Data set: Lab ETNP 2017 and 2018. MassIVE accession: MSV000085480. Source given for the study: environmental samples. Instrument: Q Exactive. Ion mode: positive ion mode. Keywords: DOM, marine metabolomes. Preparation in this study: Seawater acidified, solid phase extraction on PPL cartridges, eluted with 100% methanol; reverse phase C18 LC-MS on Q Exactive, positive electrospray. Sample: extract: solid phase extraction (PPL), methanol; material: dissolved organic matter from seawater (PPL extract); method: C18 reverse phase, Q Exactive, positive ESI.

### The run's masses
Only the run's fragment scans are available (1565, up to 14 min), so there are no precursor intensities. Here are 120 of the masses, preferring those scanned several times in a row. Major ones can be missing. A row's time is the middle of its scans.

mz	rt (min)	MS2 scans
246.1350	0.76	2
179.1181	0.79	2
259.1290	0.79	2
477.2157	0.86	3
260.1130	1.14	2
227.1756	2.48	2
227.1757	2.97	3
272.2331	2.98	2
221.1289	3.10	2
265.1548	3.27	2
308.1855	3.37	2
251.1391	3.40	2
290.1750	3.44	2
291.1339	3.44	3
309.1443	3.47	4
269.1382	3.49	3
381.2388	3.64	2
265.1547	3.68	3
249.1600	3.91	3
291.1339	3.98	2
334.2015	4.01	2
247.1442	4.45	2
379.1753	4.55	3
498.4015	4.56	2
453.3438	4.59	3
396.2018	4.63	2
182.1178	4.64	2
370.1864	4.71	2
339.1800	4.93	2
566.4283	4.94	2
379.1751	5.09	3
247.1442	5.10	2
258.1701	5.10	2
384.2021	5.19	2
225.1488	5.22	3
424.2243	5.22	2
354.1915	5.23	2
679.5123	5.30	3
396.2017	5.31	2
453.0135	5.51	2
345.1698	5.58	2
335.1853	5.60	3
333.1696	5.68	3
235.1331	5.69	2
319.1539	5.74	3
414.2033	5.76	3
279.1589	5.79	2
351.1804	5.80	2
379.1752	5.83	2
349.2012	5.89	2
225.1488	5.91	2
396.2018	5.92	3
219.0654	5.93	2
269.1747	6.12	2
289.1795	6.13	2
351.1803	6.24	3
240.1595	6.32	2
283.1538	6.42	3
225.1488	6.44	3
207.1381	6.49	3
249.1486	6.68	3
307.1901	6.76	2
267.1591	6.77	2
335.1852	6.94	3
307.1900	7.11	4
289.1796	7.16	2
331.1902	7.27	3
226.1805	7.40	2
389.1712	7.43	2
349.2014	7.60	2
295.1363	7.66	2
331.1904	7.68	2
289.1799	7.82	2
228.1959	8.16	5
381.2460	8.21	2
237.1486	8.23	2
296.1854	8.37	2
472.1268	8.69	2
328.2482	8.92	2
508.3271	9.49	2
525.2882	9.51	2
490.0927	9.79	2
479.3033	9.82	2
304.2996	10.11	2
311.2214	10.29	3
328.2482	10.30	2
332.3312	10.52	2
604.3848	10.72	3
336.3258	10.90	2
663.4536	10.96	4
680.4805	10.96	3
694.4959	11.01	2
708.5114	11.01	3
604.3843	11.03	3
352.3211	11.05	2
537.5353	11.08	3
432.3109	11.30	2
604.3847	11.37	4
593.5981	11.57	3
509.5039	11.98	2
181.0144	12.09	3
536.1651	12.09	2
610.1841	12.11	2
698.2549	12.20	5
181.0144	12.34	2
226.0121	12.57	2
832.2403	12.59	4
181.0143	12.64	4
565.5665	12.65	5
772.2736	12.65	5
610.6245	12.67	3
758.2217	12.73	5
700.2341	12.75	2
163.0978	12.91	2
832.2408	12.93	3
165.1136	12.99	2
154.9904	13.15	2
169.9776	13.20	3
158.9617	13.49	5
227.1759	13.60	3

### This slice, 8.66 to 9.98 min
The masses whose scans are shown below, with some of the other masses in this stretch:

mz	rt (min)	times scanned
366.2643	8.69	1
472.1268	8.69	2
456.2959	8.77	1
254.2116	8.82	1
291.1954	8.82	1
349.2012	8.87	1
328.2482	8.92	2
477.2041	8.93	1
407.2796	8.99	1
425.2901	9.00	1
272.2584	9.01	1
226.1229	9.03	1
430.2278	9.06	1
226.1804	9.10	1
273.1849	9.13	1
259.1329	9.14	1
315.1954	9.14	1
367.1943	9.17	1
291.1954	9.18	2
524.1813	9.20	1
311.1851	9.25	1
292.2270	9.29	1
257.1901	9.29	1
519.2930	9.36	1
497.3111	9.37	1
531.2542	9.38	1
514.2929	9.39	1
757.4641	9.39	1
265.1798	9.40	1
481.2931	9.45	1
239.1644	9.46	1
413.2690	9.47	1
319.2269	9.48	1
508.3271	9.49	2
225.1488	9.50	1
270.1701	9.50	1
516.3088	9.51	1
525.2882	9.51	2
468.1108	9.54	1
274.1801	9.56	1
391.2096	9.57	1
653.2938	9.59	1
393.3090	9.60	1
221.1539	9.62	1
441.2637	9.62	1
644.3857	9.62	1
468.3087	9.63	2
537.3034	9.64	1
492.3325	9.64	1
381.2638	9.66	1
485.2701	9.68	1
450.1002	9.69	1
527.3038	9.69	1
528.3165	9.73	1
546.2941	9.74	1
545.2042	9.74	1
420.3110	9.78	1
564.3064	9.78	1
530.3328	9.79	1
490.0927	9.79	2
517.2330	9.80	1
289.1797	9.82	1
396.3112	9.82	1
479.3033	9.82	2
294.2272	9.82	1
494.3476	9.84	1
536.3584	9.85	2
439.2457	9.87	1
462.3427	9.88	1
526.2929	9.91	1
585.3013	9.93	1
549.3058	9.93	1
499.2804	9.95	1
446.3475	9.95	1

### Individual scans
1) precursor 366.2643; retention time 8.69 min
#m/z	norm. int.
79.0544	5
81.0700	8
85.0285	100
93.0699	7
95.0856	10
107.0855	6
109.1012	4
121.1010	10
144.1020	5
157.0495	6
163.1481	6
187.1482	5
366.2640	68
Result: acylcarnitine; CAR 14:3; C21H35NO4; [M+H]+.
Assigned peaks:
  79.0544 = C6H7+
  81.0700 = C6H9+
  85.0285 = C4H5O2+
  93.0699 = C7H9+
  95.0856 = C7H11+
  107.0855 = C8H11+
  109.1012 = C8H13+
  121.1010 = C9H13+
  144.1020 = C7H14NO2+
  157.0495 = C7H9O4+
  163.1481 = C12H19+
  187.1482 = C14H19+
  366.2640 = C21H36NO4+ precursor

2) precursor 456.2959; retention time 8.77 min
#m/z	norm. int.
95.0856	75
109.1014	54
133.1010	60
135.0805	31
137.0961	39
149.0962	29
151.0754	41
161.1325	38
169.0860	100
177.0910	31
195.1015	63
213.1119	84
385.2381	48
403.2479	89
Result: C24H42NO7+; most likely C24H38O7 as [M+NH4]+. No structure assigned.
Assigned peaks:
  95.0856 = C7H11+
  109.1014 = C8H13+
  133.1010 = C10H13+
  135.0805 = C9H11O+
  137.0961 = C9H13O+
  149.0962 = C10H13O+
  151.0754 = C9H11O2+
  161.1325 = C12H17+
  169.0860 = C9H13O3+
  177.0910 = C11H13O2+
  195.1015 = C11H15O3+
  213.1119 = C11H17O4+
  385.2381 = C24H33O4+
  403.2479 = C24H35O5+

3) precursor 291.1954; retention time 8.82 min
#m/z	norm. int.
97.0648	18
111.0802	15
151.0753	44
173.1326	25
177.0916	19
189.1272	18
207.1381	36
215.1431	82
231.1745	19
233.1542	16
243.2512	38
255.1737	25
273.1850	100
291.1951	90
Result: The ion is C18H27O3+.
Assigned peaks:
  97.0648 = C6H9O+
  111.0802 = C7H11O+
  151.0753 = C9H11O2+
  173.1326 = C13H17+
  177.0916 = C11H13O2+
  189.1272 = C13H17O+
  207.1381 = C13H19O2+
  215.1431 = C15H19O+
  231.1745 = C16H23O+
  233.1542 = C15H21O2+
  255.1737 = C18H23O+
  273.1850 = C18H25O2+
  291.1951 = C18H27O3+ precursor

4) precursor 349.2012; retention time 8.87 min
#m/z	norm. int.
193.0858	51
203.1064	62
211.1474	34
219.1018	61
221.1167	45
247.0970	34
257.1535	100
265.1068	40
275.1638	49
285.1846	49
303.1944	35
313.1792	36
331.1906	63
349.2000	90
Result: The ion is C20H29O5+.
Assigned peaks:
  193.0858 = C11H13O3+
  203.1064 = C13H15O2+
  211.1474 = C16H19+
  219.1018 = C13H15O3+
  221.1167 = C13H17O3+
  247.0970 = C14H15O4+
  257.1535 = C17H21O2+
  265.1068 = C14H17O5+
  275.1638 = C17H23O3+
  285.1846 = C19H25O2+
  313.1792 = C20H25O3+
  331.1906 = C20H27O4+
  349.2000 = C20H29O5+ precursor

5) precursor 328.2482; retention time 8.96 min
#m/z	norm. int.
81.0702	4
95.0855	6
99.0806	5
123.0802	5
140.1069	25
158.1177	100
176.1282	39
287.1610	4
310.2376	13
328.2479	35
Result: C18H33NO4, [M+H]+: CC(C)CC1NC(=O)CCCCCCCC(C)OC(=O)CC1O or an isomer (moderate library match).
Assigned peaks:
  123.0802 = C8H11O+
  140.1069 = C8H14NO+
  158.1177 = C8H16NO2+
  176.1282 = C8H18NO3+
  310.2376 = C18H32NO3+
  328.2479 = C18H34NO4+ precursor

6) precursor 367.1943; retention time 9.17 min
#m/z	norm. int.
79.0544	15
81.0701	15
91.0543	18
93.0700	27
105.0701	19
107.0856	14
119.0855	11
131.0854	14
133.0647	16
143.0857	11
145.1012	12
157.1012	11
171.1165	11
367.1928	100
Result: Level 4: C20H30O4S | [M+H]+.
Assigned peaks:
  79.0544 = C6H7+
  81.0701 = C6H9+
  91.0543 = C7H7+
  93.0700 = C7H9+
  105.0701 = C8H9+
  107.0856 = C8H11+
  119.0855 = C9H11+
  131.0854 = C10H11+
  133.0647 = C9H9O+
  143.0857 = C11H11+
  145.1012 = C11H13+
  157.1012 = C12H13+
  171.1165 = C13H15+
  367.1928 = C20H31O4S+ precursor

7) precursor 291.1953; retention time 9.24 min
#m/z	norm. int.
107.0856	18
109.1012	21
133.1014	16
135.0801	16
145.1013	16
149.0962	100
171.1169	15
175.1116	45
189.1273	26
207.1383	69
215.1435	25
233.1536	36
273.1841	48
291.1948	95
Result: The ion is C18H27O3+.
Assigned peaks:
  107.0856 = C8H11+
  109.1012 = C8H13+
  133.1014 = C10H13+
  135.0801 = C9H11O+
  145.1013 = C11H13+
  149.0962 = C10H13O+
  171.1169 = C13H15+
  175.1116 = C12H15O+
  189.1273 = C13H17O+
  207.1383 = C13H19O2+
  215.1435 = C15H19O+
  233.1536 = C15H21O2+
  273.1841 = C18H25O2+
  291.1948 = C18H27O3+ precursor

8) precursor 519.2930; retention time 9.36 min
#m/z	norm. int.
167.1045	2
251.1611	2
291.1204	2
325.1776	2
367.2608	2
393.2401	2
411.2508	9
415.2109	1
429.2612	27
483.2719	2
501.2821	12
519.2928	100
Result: C27H44NaO8+; most likely C27H44O8 as [M+Na]+. No structure assigned.
Assigned peaks:
  167.1045 = C8H16NaO2+
  251.1611 = C13H24NaO3+
  291.1204 = C14H20NaO5+
  325.1776 = C19H26NaO3+
  367.2608 = C23H36NaO2+
  411.2508 = C24H36NaO4+
  429.2612 = C24H38NaO5+
  501.2821 = C27H42NaO7+
  519.2928 = C27H44NaO8+ precursor

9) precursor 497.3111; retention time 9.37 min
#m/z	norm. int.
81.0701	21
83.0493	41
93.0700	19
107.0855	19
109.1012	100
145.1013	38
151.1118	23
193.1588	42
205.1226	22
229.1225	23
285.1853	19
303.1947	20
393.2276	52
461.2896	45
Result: Elutes with scan 8, and the two masses fit one molecule, C27H44O8, as [M+Na]+ there and [M+H]+ here. That would make the ion C27H45O8+.
Assigned peaks:
  81.0701 = C6H9+
  83.0493 = C5H7O+
  93.0700 = C7H9+
  107.0855 = C8H11+
  109.1012 = C8H13+
  145.1013 = C11H13+
  151.1118 = C10H15O+
  193.1588 = C13H21O+
  205.1226 = C13H17O2+
  229.1225 = C15H17O2+
  303.1947 = C19H27O3+
  393.2276 = C22H33O6+
  461.2896 = C27H41O6+

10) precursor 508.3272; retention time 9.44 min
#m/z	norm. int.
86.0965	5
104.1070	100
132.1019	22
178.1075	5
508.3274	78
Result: The ion is C28H46NO7+.
Assigned peaks:
  86.0965 = C5H12N+
  104.1070 = C5H14NO+
  132.1019 = C6H14NO2+
  178.1075 = C7H16NO4+
  508.3274 = C28H46NO7+ precursor

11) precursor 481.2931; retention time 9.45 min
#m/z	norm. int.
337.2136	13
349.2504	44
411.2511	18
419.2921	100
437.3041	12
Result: Neutral losses: CO2 to 437.3041, C5H8O4 to 349.2504. Tentative formulas, best first: C23H46O8P+ 0.57. The first would be C23H45O8P as [M+H]+. Assuming C23H46O8P+: assigned ions: 419.2921 C22H44O5P+, 411.2511 C19H40O7P+, 349.2504 C18H38O4P+, 337.2136 C16H34O5P+. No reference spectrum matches.

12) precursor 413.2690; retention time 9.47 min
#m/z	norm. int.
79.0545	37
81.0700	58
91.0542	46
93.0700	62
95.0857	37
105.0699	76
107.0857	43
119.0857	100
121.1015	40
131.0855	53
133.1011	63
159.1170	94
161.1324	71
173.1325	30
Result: The ion is C26H37O4+.
Assigned peaks:
  79.0545 = C6H7+
  81.0700 = C6H9+
  91.0542 = C7H7+
  93.0700 = C7H9+
  95.0857 = C7H11+
  105.0699 = C8H9+
  107.0857 = C8H11+
  119.0857 = C9H11+
  121.1015 = C9H13+
  131.0855 = C10H11+
  133.1011 = C10H13+
  159.1170 = C12H15+
  161.1324 = C12H17+
  173.1325 = C13H17+

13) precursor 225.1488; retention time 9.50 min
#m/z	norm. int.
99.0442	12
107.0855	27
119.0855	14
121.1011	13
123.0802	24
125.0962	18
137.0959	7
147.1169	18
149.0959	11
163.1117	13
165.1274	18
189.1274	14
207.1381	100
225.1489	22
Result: C13H21O3+; most likely C13H20O3 as [M+H]+. No structure assigned.
Assigned peaks:
  99.0442 = C5H7O2+
  107.0855 = C8H11+
  119.0855 = C9H11+
  121.1011 = C9H13+
  123.0802 = C8H11O+
  125.0962 = C8H13O+
  137.0959 = C9H13O+
  147.1169 = C11H15+
  149.0959 = C10H13O+
  163.1117 = C11H15O+
  165.1274 = C11H17O+
  189.1274 = C13H17O+
  207.1381 = C13H19O2+
  225.1489 = C13H21O3+ precursor

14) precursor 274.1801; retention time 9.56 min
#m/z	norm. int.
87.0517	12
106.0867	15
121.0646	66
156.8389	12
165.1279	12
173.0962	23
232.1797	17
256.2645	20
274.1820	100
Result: C17H24NO2+; most likely C17H23NO2 as [M+H]+. No structure assigned.
Assigned peaks:
  106.0867 = C4H12NO2+
  121.0646 = C8H9O+
  165.1279 = C11H17O+
  173.0962 = C12H13O+
  274.1820 = C17H24NO2+ precursor

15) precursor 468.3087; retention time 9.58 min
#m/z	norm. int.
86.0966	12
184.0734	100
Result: The ion is C22H47NO7P+. Likely class: Glycerophospholipids.
Assigned peaks:
  86.0966 = C5H12N+
  184.0734 = C5H15NO4P+

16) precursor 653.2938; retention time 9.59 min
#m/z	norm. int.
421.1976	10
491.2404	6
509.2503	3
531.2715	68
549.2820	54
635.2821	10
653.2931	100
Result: C34H46NaO11+; most likely C34H46O11 as [M+Na]+. No structure assigned.
Assigned peaks:
  421.1976 = C24H30NaO5+
  491.2404 = C28H36NaO6+
  509.2503 = C28H38NaO7+
  531.2715 = C31H40NaO6+
  549.2820 = C31H42NaO7+
  635.2821 = C34H44NaO10+
  653.2931 = C34H46NaO11+ precursor

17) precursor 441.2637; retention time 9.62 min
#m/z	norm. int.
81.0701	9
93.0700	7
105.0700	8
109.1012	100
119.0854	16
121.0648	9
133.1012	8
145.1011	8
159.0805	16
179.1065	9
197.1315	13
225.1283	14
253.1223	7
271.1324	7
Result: Best ion formula, uncertain: C27H37O5+.
Chance of each structure for C27H36O5 [M+H]+:
  10% COC(=O)C1(C)CCCC2(C)C1CCC13C=C(C(C)C)C(CC21)C1C(=O)C2OC2C(=O)C13
  3% COC1(C)C=C(C)C(C(C)=CC=CC=CC=CC2(C)C3OC(=O)C2(C)C(=O)C3C)OC1C
  87% not listed
Assigned peaks:
  81.0701 = C6H9+
  93.0700 = C7H9+
  105.0700 = C8H9+
  109.1012 = C8H13+
  119.0854 = C9H11+
  121.0648 = C8H9O+
  133.1012 = C10H13+
  145.1011 = C11H13+
  159.0805 = C11H11O+
  179.1065 = C11H15O2+
  225.1283 = C16H17O+
  253.1223 = C17H17O2+
  271.1324 = C17H19O3+

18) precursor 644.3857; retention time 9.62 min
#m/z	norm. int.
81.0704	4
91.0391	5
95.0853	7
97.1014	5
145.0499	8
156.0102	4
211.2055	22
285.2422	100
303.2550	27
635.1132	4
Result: The ion is C29H58NO14+. Likely class: Glycerolipids.
Assigned peaks:
  81.0704 = C6H9+
  91.0391 = C3H7O3+
  95.0853 = C7H11+
  97.1014 = C7H13+
  145.0499 = C6H9O4+
  211.2055 = C14H27O+
  285.2422 = C17H33O3+
  303.2550 = C20H33NO+•

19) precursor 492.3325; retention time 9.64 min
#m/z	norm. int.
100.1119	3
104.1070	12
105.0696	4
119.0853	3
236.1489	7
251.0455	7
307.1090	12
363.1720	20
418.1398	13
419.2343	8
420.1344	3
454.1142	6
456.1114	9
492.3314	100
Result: Level 3: LDGTS 18:5 | C28H45NO6 | [M+H]+.
Assigned peaks:
  100.1119 = C6H14N+
  105.0696 = C8H9+
  119.0853 = C9H11+
  236.1489 = C10H22NO5+
  492.3314 = C28H46NO6+ precursor

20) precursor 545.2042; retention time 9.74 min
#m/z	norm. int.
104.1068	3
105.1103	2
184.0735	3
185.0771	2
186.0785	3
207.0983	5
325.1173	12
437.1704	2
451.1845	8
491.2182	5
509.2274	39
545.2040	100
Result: Neutral losses: HCl to 509.2274. Low-mass fragments fit 104.1068 C5H14NO+. No confident formula. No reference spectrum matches.

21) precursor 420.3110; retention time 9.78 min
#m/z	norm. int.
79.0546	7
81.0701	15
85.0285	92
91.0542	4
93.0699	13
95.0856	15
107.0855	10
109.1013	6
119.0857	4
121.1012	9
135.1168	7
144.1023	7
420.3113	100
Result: The ion is C25H42NO4+. Likely class: Fatty Acyls.
Assigned peaks:
  79.0546 = C6H7+
  81.0701 = C6H9+
  85.0285 = C4H5O2+
  91.0542 = C7H7+
  93.0699 = C7H9+
  95.0856 = C7H11+
  107.0855 = C8H11+
  109.1013 = C8H13+
  119.0857 = C9H11+
  121.1012 = C9H13+
  135.1168 = C10H15+
  144.1023 = C7H14NO2+
  420.3113 = C25H42NO4+ precursor

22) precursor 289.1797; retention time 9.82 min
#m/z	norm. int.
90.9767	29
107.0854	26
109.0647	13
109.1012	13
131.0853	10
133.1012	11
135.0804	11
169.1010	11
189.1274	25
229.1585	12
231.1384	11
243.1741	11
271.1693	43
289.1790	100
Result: The ion is C18H25O3+.
Chance of each structure for C18H24O3 [M+H]+:
  19% CC(=O)C=CC=C(C)C=CC1=C(C)C(=O)C(O)CC1(C)C
  81% not listed
Assigned peaks:
  107.0854 = C8H11+
  109.0647 = C7H9O+
  109.1012 = C8H13+
  131.0853 = C10H11+
  133.1012 = C10H13+
  135.0804 = C9H11O+
  169.1010 = C13H13+
  189.1274 = C13H17O+
  229.1585 = C16H21O+
  231.1384 = C15H19O2+
  243.1741 = C17H23O+
  271.1693 = C18H23O2+
  289.1790 = C18H25O3+ precursor

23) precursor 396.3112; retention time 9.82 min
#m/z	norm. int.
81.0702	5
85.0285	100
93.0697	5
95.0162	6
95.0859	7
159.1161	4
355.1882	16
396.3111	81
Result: The ion is C23H42NO4+.
Assigned peaks:
  81.0702 = C6H9+
  85.0285 = C4H5O2+
  93.0697 = C7H9+
  95.0859 = C7H11+
  159.1161 = C12H15+
  396.3111 = C23H42NO4+ precursor

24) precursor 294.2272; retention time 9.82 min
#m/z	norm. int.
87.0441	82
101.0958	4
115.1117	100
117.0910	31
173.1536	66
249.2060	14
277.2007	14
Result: C14H32NO5+; most likely C14H28O5 as [M+NH4]+. No structure assigned.
Chance of each structure for C14H28O5 [M+NH4]+:
  9% 2-[2-(2-butoxypropoxy)propoxy]propyl formate, CCCCOC(C)COC(C)COC(C)COC=O
  7% CCCCOCC(C)OCC(C)OCC(C)OC=O (in silico)
  3% CCCCOCCCOCCCOCCCOC=O (in silico)
  3% 2-[2-(2-butan-2-yloxypropoxy)propoxy]propyl formate, CCC(C)OC(C)COC(C)COC(C)COC=O
  78% not listed
Assigned peaks:
  87.0441 = C4H7O2+
  101.0958 = C6H13O+
  115.1117 = C7H15O+
  117.0910 = C6H13O2+
  173.1536 = C10H21O2+
  249.2060 = C13H29O4+
  277.2007 = C14H29O5+

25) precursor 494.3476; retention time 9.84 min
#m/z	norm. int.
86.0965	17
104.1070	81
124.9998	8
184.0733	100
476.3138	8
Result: Low-mass fragments fit 104.1070 C5H14NO+, 86.0965 C5H12N+. No confident formula. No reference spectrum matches.

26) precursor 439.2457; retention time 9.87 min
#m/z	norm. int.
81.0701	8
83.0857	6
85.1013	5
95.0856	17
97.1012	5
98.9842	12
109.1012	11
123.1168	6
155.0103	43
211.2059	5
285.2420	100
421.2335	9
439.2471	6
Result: The ion is C20H40O8P+. Likely class: Glycerophospholipids.
Assigned peaks:
  81.0701 = C6H9+
  83.0857 = C6H11+
  85.1013 = C6H13+
  95.0856 = C7H11+
  97.1012 = C7H13+
  98.9842 = H4O4P+
  109.1012 = C8H13+
  123.1168 = C9H15+
  155.0103 = C3H8O5P+
  211.2059 = C14H27O+
  285.2420 = C17H33O3+
  439.2471 = C20H40O8P+ precursor

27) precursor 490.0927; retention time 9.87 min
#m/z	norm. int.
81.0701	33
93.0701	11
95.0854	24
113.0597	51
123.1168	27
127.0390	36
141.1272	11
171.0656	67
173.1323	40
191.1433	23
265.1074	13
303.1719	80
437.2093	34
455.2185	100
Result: Low-mass fragments fit 173.1323 C13H17+, 171.0656 C8H11O4+, 141.1272 C9H17O+, 127.0390 C6H7O3+, 123.1168 C9H15+, 113.0597 C6H9O2+, 95.0854 C7H11+, 93.0701 C7H9+, 81.0701 C6H9+. No confident formula. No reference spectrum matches.

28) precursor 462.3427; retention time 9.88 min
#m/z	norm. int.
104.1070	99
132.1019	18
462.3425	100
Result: The ion is C24H48NO7+.
Assigned peaks:
  104.1070 = C5H14NO+
  132.1019 = C6H14NO2+
  462.3425 = C24H48NO7+ precursor

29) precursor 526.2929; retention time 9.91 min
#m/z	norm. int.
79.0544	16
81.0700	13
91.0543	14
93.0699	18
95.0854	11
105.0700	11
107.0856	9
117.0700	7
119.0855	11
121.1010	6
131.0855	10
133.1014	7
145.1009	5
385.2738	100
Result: Level 3: LPE 22:6 | C27H44NO7P | [M+H]+. The chain is known only by its carbons and double bonds.
Assigned peaks:
  79.0544 = C6H7+
  81.0700 = C6H9+
  91.0543 = C7H7+
  93.0699 = C7H9+
  95.0854 = C7H11+
  105.0700 = C8H9+
  107.0856 = C8H11+
  117.0700 = C9H9+
  119.0855 = C9H11+
  121.1010 = C9H13+
  131.0855 = C10H11+
  133.1014 = C10H13+
  145.1009 = C11H13+
  385.2738 = C25H37O3+

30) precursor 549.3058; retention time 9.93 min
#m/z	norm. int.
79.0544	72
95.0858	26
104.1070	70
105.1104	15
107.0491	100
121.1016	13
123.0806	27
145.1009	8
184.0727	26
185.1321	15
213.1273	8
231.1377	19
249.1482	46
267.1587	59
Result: C30H45O9+; most likely C30H44O9 as [M+H]+. No structure assigned.
Assigned peaks:
  79.0544 = C6H7+
  95.0858 = C7H11+
  107.0491 = C7H7O+
  121.1016 = C9H13+
  123.0806 = C8H11O+
  145.1009 = C11H13+
  185.1321 = C14H17+
  213.1273 = C15H17O+
  231.1377 = C15H19O2+
  249.1482 = C15H21O3+
  267.1587 = C15H23O4+

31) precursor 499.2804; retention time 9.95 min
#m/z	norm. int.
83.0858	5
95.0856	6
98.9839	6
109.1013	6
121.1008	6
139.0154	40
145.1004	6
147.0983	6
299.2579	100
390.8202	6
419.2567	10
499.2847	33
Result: Low-mass fragments fit 121.1008 C9H13+, 109.1013 C8H13+, 95.0856 C7H11+, 83.0858 C6H11+. No confident formula. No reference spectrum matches.

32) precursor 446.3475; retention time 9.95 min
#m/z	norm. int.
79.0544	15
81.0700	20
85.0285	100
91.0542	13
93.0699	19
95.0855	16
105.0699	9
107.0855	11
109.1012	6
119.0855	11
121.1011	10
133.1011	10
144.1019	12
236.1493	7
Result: [M+H]+ of CAR 17:0;O2, C24H47NO6 (rule-based lipid annotation). The places of the oxygens and of any double bond are not determined.
Assigned peaks:
  79.0544 = C6H7+
  81.0700 = C6H9+
  85.0285 = C4H5O2+
  91.0542 = C7H7+
  93.0699 = C7H9+
  95.0855 = C7H11+
  105.0699 = C8H9+
  107.0855 = C8H11+
  109.1012 = C8H13+
  119.0855 = C9H11+
  121.1011 = C9H13+
  133.1011 = C10H13+
  144.1019 = C7H14NO2+
  236.1493 = C10H22NO5+

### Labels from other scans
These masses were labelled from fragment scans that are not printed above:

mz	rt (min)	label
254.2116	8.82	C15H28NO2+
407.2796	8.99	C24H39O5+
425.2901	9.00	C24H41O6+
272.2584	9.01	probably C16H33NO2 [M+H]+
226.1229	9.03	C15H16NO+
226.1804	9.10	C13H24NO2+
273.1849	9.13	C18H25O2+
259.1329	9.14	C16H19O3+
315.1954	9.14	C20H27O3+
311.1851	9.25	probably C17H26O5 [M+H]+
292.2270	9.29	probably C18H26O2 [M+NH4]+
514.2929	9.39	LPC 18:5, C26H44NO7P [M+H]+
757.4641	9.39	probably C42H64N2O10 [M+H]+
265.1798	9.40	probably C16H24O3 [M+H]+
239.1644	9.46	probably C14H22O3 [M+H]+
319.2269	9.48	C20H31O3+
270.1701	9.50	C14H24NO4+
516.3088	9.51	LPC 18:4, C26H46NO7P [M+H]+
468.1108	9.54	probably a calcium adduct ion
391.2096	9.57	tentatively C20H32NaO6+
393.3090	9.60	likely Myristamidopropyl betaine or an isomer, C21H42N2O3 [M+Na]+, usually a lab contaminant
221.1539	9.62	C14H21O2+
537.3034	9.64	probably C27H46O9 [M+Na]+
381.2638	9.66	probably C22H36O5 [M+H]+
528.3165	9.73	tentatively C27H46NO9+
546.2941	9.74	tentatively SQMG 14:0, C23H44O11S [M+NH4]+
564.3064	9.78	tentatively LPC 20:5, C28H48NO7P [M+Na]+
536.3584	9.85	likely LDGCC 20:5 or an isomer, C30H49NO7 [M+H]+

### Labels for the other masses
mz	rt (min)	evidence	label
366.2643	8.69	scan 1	CAR 14:3, C21H35NO4 [M+H]+
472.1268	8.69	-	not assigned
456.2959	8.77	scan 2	probably C24H38O7 [M+NH4]+
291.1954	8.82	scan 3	C18H27O3+
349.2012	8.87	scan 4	C20H29O5+
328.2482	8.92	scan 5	tentatively CC(C)CC1NC(=O)CCCCCCCC(C)OC(=O)CC1O or an isomer, C18H33NO4 [M+H]+
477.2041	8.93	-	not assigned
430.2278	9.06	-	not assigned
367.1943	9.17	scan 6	probably C20H30O4S [M+H]+
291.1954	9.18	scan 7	C18H27O3+
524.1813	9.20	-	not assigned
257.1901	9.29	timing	probably [M+H-H2O]+ of the molecule that gives 292.2270 (C18H26O2)
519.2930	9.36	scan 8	probably C27H44O8 [M+Na]+
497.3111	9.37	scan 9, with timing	probably [M+H]+ of the molecule that gives 519.2930 (C27H44O8)
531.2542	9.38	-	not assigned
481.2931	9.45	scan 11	not assigned
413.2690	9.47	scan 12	C26H37O4+
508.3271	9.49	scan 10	C28H46NO7+
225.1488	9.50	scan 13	probably C13H20O3 [M+H]+
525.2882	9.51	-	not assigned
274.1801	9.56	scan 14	probably C17H23NO2 [M+H]+
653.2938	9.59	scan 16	probably C34H46O11 [M+Na]+
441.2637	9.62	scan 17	tentatively C27H37O5+
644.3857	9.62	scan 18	C29H58NO14+
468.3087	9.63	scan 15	C22H47NO7P+
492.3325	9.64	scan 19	LDGTS 18:5, C28H45NO6 [M+H]+
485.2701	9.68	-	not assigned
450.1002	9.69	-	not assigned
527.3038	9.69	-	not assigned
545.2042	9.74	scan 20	not assigned
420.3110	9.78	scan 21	C25H42NO4+
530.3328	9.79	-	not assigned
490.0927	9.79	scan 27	not assigned
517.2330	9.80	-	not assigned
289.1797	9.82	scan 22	C18H25O3+
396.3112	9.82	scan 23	C23H42NO4+
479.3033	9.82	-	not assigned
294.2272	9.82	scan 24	probably C14H28O5 [M+NH4]+
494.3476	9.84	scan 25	not assigned
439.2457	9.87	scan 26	C20H40O8P+
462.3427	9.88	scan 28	C24H48NO7+
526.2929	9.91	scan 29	LPE 22:6, C27H44NO7P [M+H]+
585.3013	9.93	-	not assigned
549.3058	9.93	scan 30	probably C30H44O9 [M+H]+
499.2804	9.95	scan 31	not assigned
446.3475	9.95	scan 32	CAR 17:0;O2, C24H47NO6 [M+H]+

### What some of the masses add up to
- At 9.29 min, 2 masses probably come from one molecule, C18H26O2: 292.2270 [M+NH4]+ and 257.1901 [M+H-H2O]+.
- At 9.36 min, 2 masses probably come from one molecule, C27H44O8: 519.2930 [M+Na]+ and 497.3111 [M+H]+.